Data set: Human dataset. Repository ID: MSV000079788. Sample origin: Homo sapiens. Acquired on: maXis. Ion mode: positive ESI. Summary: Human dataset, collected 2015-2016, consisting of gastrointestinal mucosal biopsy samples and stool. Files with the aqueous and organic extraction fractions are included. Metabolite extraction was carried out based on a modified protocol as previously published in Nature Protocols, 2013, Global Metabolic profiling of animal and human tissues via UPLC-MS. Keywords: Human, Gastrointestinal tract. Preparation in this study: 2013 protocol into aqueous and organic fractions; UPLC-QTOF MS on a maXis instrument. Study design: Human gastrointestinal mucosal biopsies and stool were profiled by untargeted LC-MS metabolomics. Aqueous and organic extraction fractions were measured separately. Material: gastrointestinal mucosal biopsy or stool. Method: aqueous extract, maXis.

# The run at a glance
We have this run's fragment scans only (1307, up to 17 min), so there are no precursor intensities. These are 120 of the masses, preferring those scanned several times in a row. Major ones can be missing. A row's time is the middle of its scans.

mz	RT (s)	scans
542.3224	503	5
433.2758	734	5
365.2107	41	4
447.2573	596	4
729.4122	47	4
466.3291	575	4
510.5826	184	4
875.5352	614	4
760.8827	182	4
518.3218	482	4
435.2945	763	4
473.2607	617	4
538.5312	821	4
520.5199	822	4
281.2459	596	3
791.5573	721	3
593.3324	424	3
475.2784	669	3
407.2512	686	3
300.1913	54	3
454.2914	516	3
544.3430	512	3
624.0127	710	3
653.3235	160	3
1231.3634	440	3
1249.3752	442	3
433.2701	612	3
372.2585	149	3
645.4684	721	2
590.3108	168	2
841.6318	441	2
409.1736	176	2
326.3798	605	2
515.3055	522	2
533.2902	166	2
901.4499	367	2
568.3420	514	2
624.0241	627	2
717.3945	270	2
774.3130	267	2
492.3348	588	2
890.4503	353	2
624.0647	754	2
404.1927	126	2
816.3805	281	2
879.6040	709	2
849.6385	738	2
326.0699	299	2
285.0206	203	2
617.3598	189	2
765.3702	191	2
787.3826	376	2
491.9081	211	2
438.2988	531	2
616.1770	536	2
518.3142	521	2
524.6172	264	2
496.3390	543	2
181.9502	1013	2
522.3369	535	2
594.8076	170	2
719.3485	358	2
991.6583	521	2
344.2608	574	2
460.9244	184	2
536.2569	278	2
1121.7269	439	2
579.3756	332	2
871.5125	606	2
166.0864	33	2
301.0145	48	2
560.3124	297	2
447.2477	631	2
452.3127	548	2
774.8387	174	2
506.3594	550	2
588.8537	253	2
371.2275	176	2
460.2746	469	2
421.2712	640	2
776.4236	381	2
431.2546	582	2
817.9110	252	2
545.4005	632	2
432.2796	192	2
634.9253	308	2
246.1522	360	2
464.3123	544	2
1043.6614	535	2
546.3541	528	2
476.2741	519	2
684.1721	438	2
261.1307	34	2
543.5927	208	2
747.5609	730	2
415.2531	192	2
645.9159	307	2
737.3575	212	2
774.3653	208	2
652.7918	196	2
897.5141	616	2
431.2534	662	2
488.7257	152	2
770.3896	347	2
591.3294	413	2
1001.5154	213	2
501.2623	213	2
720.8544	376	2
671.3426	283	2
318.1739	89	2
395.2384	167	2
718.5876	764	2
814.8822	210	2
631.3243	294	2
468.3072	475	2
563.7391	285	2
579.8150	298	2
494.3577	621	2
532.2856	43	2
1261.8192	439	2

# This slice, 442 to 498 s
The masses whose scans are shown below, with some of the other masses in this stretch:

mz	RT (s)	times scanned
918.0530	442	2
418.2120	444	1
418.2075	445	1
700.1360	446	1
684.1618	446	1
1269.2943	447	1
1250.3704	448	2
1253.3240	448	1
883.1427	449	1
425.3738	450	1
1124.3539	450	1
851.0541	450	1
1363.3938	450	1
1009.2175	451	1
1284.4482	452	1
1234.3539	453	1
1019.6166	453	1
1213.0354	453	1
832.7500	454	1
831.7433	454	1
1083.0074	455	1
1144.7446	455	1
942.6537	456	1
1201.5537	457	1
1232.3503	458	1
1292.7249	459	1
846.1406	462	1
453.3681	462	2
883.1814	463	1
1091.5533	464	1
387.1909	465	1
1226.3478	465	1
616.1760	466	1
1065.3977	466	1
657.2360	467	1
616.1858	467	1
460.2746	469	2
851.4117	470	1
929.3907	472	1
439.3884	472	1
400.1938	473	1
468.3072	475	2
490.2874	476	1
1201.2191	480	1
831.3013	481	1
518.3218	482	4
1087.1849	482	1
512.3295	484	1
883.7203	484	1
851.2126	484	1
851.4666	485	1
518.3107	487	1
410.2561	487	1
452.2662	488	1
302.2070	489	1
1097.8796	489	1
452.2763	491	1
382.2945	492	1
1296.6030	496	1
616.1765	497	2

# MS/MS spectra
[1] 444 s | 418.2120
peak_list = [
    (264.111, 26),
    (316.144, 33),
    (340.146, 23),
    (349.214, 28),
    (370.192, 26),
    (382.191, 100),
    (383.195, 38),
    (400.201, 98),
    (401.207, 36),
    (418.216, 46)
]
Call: Neutral losses: H2O to 400.201, 2 H2O to 382.191. No confident formula. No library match.

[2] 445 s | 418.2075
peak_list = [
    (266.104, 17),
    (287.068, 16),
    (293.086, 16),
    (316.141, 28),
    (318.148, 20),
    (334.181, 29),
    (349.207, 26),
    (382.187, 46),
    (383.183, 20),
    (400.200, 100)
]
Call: Neutral losses: H2O to 400.200, 2 H2O to 382.187. No confident formula. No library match.

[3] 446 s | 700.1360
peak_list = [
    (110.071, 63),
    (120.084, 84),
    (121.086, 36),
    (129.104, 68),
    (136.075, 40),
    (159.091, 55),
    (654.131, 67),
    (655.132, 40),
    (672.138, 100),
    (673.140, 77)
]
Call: Neutral losses: CO to 672.138, CH2O2 to 654.131. No confident formula. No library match.

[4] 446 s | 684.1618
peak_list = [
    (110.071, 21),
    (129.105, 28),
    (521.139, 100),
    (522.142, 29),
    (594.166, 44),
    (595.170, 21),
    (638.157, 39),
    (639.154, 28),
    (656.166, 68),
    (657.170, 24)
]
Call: Neutral losses: CO to 656.166, CH2O2 to 638.157. No confident formula. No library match.

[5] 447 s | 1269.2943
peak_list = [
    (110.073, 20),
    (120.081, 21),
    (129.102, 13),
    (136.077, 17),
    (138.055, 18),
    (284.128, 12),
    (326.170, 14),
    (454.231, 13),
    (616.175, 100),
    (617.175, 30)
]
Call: Low-mass fragments fit 136.077 C8H10NO+. No confident formula. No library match.

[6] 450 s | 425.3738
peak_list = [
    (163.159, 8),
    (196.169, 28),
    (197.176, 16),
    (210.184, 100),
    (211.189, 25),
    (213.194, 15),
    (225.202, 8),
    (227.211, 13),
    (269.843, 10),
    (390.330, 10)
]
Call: Tentative composition C25H49N2O3+. This scan alone may not settle the call.

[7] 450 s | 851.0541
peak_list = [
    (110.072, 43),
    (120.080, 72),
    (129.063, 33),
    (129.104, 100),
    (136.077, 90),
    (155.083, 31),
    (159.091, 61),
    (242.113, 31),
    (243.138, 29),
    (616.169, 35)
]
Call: Low-mass fragments fit 136.077 C8H10NO+. No confident formula. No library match.

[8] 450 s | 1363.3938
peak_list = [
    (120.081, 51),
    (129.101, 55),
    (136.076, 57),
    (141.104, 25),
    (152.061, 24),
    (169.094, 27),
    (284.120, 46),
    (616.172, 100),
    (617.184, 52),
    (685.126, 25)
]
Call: Low-mass fragments fit 136.076 C8H10NO+. No confident formula. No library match.

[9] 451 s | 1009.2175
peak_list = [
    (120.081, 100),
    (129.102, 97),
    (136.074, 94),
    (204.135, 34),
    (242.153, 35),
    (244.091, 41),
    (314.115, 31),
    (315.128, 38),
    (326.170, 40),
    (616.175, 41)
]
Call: No confident formula. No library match.

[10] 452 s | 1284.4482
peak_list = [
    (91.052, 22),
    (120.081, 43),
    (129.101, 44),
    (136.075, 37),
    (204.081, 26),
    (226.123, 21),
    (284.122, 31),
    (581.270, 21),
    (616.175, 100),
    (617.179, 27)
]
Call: No confident formula. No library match.

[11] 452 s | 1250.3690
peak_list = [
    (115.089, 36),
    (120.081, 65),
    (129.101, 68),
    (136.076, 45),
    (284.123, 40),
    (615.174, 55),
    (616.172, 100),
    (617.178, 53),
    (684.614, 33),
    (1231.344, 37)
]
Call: No confident formula. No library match.

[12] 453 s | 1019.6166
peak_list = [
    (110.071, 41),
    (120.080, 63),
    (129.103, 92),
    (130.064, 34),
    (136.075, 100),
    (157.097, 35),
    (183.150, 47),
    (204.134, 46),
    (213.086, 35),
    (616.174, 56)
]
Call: No confident formula. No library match.

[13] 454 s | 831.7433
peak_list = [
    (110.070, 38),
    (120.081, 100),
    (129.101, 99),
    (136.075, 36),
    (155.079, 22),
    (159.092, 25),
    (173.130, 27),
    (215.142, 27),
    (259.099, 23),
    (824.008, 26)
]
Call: No confident formula. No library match.

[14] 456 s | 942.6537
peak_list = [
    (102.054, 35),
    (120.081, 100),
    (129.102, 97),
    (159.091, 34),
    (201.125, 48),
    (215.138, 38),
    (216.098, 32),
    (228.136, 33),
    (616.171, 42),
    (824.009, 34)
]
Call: Low-mass fragments fit 102.054 C4H8NO2+. No confident formula. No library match.

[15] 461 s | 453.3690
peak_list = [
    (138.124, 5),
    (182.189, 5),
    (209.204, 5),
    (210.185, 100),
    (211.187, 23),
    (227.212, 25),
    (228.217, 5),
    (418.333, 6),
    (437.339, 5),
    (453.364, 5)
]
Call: Tentative composition C26H49N2O4+. This scan alone may not settle the call.

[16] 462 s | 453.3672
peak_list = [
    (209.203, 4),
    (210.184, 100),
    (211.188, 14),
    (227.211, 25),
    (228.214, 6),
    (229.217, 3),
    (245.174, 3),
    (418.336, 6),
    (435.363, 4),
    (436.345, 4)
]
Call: Tentative composition C26H49N2O4+. This scan alone may not settle the call.

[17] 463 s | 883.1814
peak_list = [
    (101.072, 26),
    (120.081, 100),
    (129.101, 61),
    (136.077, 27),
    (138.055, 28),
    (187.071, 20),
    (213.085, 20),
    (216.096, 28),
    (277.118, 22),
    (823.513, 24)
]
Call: Low-mass fragments fit 136.077 C8H10NO+, 101.072 C4H9N2O+. No confident formula. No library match.

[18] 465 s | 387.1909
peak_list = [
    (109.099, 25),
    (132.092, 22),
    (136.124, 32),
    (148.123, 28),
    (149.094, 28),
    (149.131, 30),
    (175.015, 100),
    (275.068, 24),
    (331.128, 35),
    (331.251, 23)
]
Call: Neutral losses: C4H8 to 331.128. Tentative composition C21H27N2O5+. This scan alone may not settle the call. Some main peaks are unassigned, so the spectrum may be mixed.

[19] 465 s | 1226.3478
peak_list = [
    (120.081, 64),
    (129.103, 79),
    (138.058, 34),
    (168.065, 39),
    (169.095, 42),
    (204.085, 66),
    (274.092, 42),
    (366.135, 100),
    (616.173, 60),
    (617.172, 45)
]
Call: No confident formula. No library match.

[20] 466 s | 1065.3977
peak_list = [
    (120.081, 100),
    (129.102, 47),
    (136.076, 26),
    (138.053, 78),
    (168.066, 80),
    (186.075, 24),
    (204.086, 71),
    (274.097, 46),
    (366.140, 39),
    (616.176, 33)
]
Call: Low-mass fragments fit 136.076 C8H10NO+. No confident formula. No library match.

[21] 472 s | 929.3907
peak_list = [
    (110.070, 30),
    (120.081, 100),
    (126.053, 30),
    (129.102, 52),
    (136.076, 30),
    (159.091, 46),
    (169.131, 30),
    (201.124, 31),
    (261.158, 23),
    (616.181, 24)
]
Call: No confident formula. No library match.

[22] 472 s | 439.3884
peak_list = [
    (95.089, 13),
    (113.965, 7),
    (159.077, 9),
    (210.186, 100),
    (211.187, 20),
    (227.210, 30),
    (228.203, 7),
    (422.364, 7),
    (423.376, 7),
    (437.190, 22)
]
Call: Formula candidates: C26H51N2O3+, score 0.91. The first would be C26H50N2O3 as [M+H]+. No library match.

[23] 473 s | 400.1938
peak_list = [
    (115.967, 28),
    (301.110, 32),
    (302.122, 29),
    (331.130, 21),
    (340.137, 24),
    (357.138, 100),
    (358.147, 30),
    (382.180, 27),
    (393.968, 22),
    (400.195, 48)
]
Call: Neutral losses: C3H6 to 358.147. No confident formula. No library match.

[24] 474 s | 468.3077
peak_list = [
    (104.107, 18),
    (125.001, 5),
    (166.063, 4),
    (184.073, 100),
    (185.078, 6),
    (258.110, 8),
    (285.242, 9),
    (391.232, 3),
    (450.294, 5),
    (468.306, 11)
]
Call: Peaks explained: 285.242 C17H33O3+, 184.073 C5H15NO4P+, 104.107 C5H14NO+. [M+H]+ of LPC 14:0, C22H46NO7P (rule-based lipid annotation).

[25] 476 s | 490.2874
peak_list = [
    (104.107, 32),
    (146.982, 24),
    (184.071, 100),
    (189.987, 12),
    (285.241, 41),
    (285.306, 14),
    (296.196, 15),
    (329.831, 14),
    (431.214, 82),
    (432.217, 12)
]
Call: Comes out with scan 24, and together they fit one molecule, C22H46NO7P, as [M+H]+ there and [M+Na]+ here. So this ion is probably C22H46NNaO7P+.

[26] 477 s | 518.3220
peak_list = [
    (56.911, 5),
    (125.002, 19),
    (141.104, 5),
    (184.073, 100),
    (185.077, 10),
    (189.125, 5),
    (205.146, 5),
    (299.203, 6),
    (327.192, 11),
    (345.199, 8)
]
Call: Fragment formulas: 327.192 C14H32O6P+, 184.073 C5H15NO4P+. Ion C26H49NO7P+, likely [M+H]+ of C26H48NO7P; structure open. Class: Glycerophospholipids.

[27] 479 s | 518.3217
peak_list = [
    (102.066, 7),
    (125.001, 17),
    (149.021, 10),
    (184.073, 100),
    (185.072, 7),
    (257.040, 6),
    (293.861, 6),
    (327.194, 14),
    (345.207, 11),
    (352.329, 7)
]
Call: Peaks explained: 327.194 C14H32O6P+, 184.073 C5H15NO4P+. A weak lead: LPC 18:3, C26H48NO7P, [M+H]+.

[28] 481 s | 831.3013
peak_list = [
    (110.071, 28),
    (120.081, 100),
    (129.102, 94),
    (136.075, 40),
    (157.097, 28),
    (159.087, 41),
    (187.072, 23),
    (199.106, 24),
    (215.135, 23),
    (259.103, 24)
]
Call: No confident formula. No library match.

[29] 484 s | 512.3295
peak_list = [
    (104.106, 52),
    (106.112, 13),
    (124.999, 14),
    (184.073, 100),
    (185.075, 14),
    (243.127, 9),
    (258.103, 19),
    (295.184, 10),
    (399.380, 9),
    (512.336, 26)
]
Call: A weak lead: LPC 16:0;O, C24H50NO8P, [M+H]+. This scan alone may not settle the call.

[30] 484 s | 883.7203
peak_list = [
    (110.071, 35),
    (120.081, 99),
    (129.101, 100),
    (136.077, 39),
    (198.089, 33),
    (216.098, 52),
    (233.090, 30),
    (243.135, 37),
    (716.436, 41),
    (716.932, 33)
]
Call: Low-mass fragments fit 136.077 C8H10NO+. No confident formula. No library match.

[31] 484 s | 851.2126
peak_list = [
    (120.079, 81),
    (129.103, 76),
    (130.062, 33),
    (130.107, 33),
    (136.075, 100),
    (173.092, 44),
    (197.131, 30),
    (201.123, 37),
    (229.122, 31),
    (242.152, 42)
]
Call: No confident formula. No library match.

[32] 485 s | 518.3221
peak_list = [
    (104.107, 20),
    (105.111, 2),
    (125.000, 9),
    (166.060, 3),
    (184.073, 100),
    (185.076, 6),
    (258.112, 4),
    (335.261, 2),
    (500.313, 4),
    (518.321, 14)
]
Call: Assigned product ions: 184.073 C5H15NO4P+, 125.000 C2H6O4P+, 104.107 C5H14NO+. [M+H]+ of LPC 18:3, C26H48NO7P (rule-based lipid annotation). Double-bond position and branching are not determined.

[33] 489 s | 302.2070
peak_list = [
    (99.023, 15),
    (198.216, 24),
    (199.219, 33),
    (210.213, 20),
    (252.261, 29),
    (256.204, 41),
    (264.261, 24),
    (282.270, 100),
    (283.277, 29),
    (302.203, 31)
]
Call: No confident formula. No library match.

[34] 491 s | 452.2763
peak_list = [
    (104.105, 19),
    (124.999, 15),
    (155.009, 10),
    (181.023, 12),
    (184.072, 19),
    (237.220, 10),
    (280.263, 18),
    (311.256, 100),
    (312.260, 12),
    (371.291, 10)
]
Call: Fragments: 311.256 C19H35O3+, 280.263 C18H34NO+, 184.072 C5H15NO4P+, 124.999 C2H6O4P+. The ion is C21H43NO7P+.

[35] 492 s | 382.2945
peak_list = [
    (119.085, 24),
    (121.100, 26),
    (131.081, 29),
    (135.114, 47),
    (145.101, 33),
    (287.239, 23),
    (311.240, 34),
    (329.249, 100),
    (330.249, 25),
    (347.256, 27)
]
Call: Assigned ions: 347.256 C22H35O3+, 329.249 C22H33O2+, 145.101 C11H13+. Ion C22H40NO4+, likely [M+NH4]+ of C22H36O4; structure open.

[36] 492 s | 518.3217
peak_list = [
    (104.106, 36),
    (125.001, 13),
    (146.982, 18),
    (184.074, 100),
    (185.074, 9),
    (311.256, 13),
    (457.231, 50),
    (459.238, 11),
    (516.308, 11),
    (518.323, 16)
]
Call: Peaks explained: 184.074 C5H15NO4P+, 104.106 C5H14NO+. A weak lead: LPC 18:3, C26H48NO7P, [M+H]+.

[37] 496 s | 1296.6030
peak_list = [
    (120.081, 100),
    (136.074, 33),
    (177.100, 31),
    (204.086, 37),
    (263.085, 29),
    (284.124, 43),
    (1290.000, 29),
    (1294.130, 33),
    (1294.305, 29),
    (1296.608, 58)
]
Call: No confident formula. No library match.

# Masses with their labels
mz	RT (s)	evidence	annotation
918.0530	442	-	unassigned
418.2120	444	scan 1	unassigned
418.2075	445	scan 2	unassigned
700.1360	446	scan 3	unassigned
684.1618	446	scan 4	unassigned
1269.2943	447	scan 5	unassigned
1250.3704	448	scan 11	unassigned
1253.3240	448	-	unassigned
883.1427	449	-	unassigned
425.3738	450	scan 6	tentatively C25H49N2O3+
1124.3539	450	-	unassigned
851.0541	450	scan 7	unassigned
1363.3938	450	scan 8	unassigned
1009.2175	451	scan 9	unassigned
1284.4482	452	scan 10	unassigned
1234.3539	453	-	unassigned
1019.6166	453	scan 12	unassigned
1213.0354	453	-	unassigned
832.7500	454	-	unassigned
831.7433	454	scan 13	unassigned
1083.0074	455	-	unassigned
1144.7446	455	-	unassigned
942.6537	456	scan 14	unassigned
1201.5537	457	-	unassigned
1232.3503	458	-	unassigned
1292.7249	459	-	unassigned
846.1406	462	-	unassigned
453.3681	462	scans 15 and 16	tentatively C26H49N2O4+
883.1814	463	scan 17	unassigned
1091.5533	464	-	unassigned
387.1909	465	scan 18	tentatively C21H27N2O5+ (the spectrum may be mixed)
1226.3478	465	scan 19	unassigned
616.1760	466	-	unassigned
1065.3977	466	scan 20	unassigned
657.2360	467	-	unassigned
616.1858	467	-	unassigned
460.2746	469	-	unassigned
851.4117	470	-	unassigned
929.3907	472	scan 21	unassigned
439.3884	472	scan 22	unassigned
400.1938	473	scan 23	unassigned
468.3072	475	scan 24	LPC 14:0, C22H46NO7P [M+H]+
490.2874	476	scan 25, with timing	probably [M+Na]+ of the molecule that gives 468.3072 (LPC 14:0)
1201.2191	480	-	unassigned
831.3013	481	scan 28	unassigned
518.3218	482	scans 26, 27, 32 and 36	LPC 18:3, C26H48NO7P [M+H]+
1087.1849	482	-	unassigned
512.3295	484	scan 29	tentatively LPC 16:0;O, C24H50NO8P [M+H]+
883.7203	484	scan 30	unassigned
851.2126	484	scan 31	unassigned
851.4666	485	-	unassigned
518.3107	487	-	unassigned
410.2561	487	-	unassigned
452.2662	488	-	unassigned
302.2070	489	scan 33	unassigned
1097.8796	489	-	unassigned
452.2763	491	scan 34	C21H43NO7P+
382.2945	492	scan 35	probably C22H36O4 [M+NH4]+
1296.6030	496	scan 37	unassigned
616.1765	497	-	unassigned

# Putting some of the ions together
- At 475 s, 2 masses probably come from one molecule, LPC 14:0 (C22H46NO7P): 468.3072 [M+H]+ and 490.2874 [M+Na]+.